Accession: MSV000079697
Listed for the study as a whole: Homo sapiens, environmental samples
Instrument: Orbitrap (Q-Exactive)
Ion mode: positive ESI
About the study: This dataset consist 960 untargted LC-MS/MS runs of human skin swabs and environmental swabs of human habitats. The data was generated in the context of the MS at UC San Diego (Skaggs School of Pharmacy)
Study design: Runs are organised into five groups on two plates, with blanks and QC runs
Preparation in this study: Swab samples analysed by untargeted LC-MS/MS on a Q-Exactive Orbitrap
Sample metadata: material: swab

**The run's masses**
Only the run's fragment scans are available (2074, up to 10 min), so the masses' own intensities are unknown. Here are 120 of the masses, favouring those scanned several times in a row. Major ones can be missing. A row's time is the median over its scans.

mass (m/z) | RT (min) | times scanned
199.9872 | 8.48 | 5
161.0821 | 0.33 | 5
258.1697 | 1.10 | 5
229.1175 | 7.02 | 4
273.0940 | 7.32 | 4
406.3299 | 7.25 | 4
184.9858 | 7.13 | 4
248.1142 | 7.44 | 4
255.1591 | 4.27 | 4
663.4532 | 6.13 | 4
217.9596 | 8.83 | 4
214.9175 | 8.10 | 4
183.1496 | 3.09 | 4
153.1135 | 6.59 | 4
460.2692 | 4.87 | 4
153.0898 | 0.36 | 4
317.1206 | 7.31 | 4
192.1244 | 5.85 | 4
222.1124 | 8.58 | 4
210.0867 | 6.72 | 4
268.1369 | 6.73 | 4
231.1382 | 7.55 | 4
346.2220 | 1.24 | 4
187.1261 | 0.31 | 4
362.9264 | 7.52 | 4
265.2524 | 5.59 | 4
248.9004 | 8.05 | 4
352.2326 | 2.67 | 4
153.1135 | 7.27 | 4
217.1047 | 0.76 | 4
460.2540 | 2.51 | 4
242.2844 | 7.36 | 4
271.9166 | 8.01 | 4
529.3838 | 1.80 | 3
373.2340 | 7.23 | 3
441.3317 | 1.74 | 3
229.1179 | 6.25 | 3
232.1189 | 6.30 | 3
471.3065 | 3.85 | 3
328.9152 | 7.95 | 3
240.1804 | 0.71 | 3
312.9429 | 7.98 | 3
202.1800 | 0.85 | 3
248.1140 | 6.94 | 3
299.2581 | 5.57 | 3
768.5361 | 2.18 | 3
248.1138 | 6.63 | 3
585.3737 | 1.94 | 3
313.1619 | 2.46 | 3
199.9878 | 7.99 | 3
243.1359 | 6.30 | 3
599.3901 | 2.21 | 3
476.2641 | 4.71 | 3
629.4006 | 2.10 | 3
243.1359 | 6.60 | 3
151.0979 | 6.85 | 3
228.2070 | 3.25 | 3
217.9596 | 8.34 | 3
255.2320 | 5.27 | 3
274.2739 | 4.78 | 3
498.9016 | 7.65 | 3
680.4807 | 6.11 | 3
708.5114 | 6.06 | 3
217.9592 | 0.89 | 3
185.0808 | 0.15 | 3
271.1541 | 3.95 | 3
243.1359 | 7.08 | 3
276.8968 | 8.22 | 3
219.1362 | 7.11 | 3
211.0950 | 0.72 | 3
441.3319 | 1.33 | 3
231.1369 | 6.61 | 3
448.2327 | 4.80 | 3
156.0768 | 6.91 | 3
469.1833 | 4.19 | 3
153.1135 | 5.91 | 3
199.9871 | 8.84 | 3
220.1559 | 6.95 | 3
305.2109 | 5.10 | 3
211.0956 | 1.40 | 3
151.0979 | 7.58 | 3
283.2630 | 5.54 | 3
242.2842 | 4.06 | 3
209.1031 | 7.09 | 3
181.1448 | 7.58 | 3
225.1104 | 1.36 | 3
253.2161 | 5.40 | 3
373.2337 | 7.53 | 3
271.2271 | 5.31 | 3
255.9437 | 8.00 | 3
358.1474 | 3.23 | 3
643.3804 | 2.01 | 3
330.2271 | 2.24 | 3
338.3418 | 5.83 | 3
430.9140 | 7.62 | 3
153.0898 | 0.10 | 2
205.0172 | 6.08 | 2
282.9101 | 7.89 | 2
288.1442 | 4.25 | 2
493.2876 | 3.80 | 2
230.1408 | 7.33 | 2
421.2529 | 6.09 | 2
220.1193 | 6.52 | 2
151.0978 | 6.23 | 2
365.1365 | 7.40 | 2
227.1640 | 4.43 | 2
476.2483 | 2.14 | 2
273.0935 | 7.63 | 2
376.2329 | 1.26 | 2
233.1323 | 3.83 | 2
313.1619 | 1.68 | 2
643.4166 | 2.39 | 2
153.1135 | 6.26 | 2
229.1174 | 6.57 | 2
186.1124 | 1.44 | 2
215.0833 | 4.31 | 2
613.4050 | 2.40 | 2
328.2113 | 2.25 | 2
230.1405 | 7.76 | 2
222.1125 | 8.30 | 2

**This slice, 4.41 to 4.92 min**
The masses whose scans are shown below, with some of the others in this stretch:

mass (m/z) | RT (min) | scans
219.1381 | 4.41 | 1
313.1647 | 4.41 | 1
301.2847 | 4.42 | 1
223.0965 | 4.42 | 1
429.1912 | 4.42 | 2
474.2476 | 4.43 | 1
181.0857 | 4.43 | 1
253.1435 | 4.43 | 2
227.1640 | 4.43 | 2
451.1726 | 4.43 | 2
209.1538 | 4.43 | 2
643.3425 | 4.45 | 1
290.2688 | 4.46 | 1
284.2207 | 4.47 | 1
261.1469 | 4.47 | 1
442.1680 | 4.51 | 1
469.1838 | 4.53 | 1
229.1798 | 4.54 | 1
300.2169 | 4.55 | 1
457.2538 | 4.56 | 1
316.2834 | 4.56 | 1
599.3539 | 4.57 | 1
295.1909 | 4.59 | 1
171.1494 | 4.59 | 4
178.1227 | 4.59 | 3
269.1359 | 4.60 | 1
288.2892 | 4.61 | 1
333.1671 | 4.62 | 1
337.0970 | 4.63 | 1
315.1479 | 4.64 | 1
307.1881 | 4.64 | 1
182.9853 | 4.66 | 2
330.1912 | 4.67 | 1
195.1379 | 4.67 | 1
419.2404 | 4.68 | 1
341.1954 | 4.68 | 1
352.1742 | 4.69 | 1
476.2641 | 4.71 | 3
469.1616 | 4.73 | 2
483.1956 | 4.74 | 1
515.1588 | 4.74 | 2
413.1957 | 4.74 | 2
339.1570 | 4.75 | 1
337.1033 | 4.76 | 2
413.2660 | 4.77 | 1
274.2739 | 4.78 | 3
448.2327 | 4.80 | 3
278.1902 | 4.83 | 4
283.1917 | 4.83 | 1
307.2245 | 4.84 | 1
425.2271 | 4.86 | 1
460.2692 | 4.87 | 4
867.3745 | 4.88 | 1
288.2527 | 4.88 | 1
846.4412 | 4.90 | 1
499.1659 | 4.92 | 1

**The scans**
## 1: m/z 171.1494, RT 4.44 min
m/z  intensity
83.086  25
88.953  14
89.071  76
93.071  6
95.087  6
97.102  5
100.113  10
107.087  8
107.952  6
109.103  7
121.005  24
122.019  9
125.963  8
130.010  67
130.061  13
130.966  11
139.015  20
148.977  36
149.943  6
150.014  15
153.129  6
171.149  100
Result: Ion C9H19N2O+, likely [M+H]+ of C9H18N2O; structure open.

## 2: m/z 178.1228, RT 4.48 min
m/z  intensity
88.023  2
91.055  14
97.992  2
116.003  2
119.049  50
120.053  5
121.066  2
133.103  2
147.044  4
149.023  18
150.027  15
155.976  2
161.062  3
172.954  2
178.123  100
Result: The ion is C11H16NO+. This scan alone may not settle the call. Confidence 0.96.
Assigned peaks: m/z 178.123 C11H16NO+ (precursor) | m/z 119.049 C8H7O+ | m/z 91.055 C7H7+

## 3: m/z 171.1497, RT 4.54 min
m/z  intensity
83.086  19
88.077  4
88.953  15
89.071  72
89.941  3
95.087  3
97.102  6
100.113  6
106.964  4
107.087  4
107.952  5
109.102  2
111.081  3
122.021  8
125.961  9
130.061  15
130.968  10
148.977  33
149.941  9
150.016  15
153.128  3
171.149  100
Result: Ion C9H19N2O+, likely [M+H]+ of C9H18N2O; structure open.

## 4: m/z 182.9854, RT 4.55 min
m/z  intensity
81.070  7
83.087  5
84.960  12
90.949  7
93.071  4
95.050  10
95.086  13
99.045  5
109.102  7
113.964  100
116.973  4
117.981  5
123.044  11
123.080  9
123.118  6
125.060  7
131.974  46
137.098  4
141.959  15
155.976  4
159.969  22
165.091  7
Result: Reads as inorganic or metal-containing ion. Confidence 0.80.

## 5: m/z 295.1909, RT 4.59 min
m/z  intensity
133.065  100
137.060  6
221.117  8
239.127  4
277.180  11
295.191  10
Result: Best ion formula, uncertain: C17H27O4+. Confidence 0.58.
Assigned peaks: m/z 295.191 C17H27O4+ (precursor) | m/z 277.180 C17H25O3+ | m/z 221.117 C13H17O3+ | m/z 137.060 C8H9O2+ | m/z 133.065 C9H9O+

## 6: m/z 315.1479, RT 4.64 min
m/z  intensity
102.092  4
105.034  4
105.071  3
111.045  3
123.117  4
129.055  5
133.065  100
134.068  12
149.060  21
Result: Tentative formulas, best first: C13H23N4O3S+, score 0.10.

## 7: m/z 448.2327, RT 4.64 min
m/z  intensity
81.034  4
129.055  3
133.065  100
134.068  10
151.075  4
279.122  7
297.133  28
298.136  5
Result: Ion C24H34NO7+, likely [M+NH4]+ of C24H30O7; structure open. Confidence 0.91. Class: Benzene and substituted derivatives.
Assigned peaks: m/z 297.133 C15H21O6+ | m/z 279.122 C15H19O5+ | m/z 133.065 C9H9O+

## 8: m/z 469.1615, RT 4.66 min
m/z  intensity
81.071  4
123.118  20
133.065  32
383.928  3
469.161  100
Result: Appears at about the same time as scan 7, and the two masses fit one molecule, C24H30O7, as [M+NH4]+ there and [M+K]+ here. The ion is then C24H30KO7+.
Assigned peaks: m/z 469.161 C24H30KO7+ (precursor) | m/z 133.065 C9H9O+ | m/z 81.071 C6H9+

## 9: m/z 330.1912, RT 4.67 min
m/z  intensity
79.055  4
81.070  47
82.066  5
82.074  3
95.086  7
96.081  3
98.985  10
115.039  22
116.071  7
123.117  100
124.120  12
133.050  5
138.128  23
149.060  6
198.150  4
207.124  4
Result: Ion C16H28NO6+, likely [M+H]+ of C16H27NO6; structure open. Confidence 0.97. Class: Fatty Acyls.
Assigned peaks: m/z 149.060 C9H9O2+ | m/z 138.128 C9H16N+ | m/z 133.050 C5H9O4+ | m/z 116.071 C5H10NO2+ | m/z 115.039 C5H7O3+ | m/z 95.086 C7H11+ | m/z 82.066 C5H8N+ | m/z 81.070 C6H9+

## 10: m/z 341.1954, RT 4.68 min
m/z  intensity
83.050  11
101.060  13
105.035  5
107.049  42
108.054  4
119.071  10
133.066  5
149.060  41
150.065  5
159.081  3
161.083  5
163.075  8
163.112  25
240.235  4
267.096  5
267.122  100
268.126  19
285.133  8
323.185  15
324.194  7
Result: The ion is C18H29O6+. Confidence 1.00. Class: Benzene and substituted derivatives.
Assigned peaks: m/z 323.185 C18H27O5+ | m/z 285.133 C14H21O6+ | m/z 267.122 C14H19O5+ | m/z 163.112 C11H15O+ | m/z 163.075 C10H11O2+ | m/z 149.060 C9H9O2+ | m/z 119.071 C5H11O3+ | m/z 107.049 C7H7O+ | m/z 101.060 C5H9O2+ | m/z 83.050 C5H7O+

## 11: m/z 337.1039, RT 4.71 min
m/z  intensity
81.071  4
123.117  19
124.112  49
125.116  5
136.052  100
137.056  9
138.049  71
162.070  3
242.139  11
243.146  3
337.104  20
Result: The ion is C18H18NaO5+. This ion alone may not settle the call.

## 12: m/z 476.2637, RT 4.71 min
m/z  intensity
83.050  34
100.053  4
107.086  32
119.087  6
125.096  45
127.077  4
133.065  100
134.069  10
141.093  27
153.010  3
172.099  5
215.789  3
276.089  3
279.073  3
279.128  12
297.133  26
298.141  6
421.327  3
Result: Low-mass fragments fit 125.096 C8H13O+, 119.087 C9H11+, 107.086 C8H11+, 83.050 C5H7O+.

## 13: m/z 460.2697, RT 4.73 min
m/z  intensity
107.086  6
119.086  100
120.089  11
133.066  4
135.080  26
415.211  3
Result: Best ion formula, uncertain: C26H38NO6+. This scan alone may not settle the call. Confidence 0.86.
Assigned peaks: m/z 135.080 C9H11O+ | m/z 119.086 C9H11+ | m/z 107.086 C8H11+

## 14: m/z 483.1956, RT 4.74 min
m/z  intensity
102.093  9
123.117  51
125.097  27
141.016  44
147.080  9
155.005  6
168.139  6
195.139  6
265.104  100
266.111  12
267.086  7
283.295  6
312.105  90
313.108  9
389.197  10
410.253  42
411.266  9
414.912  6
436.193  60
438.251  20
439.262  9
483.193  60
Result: Low-mass fragments fit 168.139 C10H18NO+.

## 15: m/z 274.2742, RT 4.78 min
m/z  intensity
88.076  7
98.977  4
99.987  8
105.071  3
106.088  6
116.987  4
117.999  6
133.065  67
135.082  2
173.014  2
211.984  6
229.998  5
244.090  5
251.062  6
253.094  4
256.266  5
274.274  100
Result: The ion is C16H36NO2+.

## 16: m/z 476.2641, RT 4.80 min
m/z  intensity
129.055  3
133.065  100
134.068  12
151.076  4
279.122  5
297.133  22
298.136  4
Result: Best ion formula, uncertain: C26H38NO7+. Confidence 0.52.
Assigned peaks: m/z 297.133 C15H21O6+ | m/z 279.122 C15H19O5+ | m/z 133.065 C9H9O+

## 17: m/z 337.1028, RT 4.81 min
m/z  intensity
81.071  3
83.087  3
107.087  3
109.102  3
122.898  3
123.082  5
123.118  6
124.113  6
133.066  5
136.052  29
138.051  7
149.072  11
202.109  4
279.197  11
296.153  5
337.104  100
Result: Low-mass fragments fit 124.113 C8H14N+, 109.102 C8H13+.

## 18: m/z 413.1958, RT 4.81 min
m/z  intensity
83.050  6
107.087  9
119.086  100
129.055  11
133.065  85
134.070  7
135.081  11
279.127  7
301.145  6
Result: Ion C24H29O6+, likely [M+H]+ of C24H28O6; structure open. Confidence 0.87.
Assigned peaks: m/z 301.145 C18H21O4+ | m/z 135.081 C9H11O+ | m/z 133.065 C9H9O+ | m/z 129.055 C6H9O3+ | m/z 119.086 C9H11+ | m/z 83.050 C5H7O+

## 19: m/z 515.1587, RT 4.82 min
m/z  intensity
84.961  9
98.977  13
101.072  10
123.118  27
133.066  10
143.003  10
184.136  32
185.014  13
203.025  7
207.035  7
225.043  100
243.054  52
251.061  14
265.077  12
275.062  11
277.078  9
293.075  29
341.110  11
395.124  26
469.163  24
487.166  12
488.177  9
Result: Neutral losses: CO to 487.166.

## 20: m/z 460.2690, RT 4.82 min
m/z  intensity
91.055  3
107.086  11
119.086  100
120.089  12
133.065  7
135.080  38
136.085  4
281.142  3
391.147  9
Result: Best ion formula, uncertain: C26H38NO6+. This scan alone may not settle the call. Confidence 0.86.
Assigned peaks: m/z 135.080 C9H11O+ | m/z 133.065 C9H9O+ | m/z 119.086 C9H11+ | m/z 107.086 C8H11+

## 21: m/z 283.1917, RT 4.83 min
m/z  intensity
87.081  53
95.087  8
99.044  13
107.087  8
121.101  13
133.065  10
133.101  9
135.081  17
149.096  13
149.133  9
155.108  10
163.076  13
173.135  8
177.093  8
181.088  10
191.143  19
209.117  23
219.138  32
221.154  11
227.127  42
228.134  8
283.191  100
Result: Best ion formula, uncertain: C16H27O4+. Confidence 0.72.
Assigned peaks: m/z 283.191 C16H27O4+ (precursor) | m/z 227.127 C12H19O4+ | m/z 221.154 C14H21O2+ | m/z 219.138 C14H19O2+ | m/z 209.117 C12H17O3+ | m/z 191.143 C13H19O+ | m/z 149.133 C11H17+ | m/z 149.096 C10H13O+ | m/z 135.081 C9H11O+ | m/z 133.101 C10H13+ | m/z 133.065 C9H9O+ | m/z 121.101 C9H13+ | m/z 99.044 C5H7O2+ | m/z 87.081 C5H11O+

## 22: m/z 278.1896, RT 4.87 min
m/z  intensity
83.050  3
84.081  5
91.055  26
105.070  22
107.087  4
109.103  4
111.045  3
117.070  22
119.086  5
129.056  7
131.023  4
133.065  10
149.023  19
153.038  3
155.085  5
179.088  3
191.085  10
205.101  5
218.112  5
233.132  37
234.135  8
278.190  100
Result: The ion is C20H24N+. Confidence 1.00. Class: Dibenzocycloheptenes.
Assigned peaks: m/z 278.190 C20H24N+ (precursor) | m/z 233.132 C18H17+ | m/z 205.101 C16H13+ | m/z 191.085 C15H11+ | m/z 155.085 C12H11+ | m/z 119.086 C9H11+ | m/z 117.070 C9H9+ | m/z 107.087 C8H11+ | m/z 105.070 C8H9+ | m/z 91.055 C7H7+ | m/z 84.081 C5H10N+

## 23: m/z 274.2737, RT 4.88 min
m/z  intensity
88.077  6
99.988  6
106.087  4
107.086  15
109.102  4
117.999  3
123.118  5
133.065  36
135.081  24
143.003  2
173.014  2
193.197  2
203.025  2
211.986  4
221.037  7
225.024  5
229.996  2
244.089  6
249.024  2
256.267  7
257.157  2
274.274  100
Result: Best ion formula, uncertain: C16H36NO2+. This scan alone may not settle the call.

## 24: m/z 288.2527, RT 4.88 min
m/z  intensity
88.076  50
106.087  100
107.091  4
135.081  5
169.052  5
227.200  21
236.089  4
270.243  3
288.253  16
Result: [M+H]+ of C16H33NO3: Lauryl diethanolamide, CCCCCCCCCCCC(=O)N(CCO)CCO, or an isomer much like it. Confidence 0.97. Class: Fatty Acyls.
Chance of each structure for C16H33NO3 [M+H]+: Lauryl diethanolamide, CCCCCCCCCCCC(=O)N(CCO)CCO: 0.16 | something else: 0.84
Assigned peaks: m/z 288.253 C16H34NO3+ (precursor) | m/z 227.200 C14H27O2+ | m/z 135.081 C9H11O+ | m/z 106.087 C4H12NO2+ | m/z 88.076 C4H10NO+

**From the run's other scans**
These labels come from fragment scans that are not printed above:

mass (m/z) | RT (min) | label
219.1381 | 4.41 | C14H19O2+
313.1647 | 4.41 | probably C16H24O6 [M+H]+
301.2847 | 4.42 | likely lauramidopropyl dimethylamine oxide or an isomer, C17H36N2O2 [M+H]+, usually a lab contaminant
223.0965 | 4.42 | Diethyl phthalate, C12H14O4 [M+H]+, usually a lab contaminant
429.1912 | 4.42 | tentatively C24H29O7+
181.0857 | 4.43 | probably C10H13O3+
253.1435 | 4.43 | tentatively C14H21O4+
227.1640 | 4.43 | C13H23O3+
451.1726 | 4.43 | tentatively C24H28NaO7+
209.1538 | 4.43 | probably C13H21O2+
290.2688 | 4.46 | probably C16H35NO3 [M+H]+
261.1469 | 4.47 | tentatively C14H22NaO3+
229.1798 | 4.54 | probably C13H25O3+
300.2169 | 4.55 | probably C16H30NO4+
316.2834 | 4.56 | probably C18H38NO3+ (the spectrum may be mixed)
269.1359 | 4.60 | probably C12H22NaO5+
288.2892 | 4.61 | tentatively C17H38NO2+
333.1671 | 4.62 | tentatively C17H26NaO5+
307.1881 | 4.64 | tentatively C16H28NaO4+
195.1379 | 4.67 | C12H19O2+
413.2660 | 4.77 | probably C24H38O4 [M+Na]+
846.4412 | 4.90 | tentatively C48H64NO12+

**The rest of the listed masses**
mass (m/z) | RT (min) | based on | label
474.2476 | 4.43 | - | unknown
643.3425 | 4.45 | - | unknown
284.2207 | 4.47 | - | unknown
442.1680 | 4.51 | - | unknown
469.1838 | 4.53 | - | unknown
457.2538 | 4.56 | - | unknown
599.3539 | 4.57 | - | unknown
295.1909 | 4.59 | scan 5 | tentatively C17H27O4+
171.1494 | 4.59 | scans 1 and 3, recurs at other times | probably C9H18N2O [M+H]+ (perhaps background, or a peak's tail)
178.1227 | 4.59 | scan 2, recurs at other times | probably C11H16NO+ (perhaps background, or a peak's tail)
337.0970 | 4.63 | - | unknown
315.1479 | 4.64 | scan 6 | unknown
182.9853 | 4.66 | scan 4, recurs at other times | probably an inorganic or metal-containing ion (perhaps background, or a peak's tail)
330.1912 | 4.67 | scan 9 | probably C16H27NO6 [M+H]+
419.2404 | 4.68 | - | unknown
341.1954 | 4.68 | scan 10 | C18H29O6+
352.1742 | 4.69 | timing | probably [M+Na]+ of the molecule that gives 330.1912 (C16H27NO6)
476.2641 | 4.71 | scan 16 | tentatively C26H38NO7+
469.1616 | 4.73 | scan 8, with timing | probably [M+K]+ of the molecule that gives 448.2327 (C24H30O7)
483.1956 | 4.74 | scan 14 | unknown
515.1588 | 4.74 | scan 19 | unknown
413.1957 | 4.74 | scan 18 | probably C24H28O6 [M+H]+
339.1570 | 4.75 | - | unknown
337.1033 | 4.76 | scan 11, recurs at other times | probably C18H18NaO5+ (perhaps background, or a peak's tail)
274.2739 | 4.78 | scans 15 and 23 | probably C16H36NO2+
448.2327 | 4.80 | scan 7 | probably C24H30O7 [M+NH4]+
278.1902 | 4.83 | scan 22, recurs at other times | C20H24N+ (perhaps background, or a peak's tail)
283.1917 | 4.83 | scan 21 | tentatively C16H27O4+
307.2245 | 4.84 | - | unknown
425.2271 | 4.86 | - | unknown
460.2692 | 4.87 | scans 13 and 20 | tentatively C26H38NO6+
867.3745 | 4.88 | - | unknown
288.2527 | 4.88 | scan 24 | Lauryl diethanolamide or an isomer, C16H33NO3 [M+H]+, usually a lab contaminant
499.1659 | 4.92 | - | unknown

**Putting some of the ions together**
- At 4.67 min, 2 masses probably come from one molecule, C16H27NO6: 330.1912 [M+H]+ and 352.1742 [M+Na]+.
- At 4.80 min, 2 masses probably come from one molecule, C24H30O7: 448.2327 [M+NH4]+ and 469.1616 [M+K]+.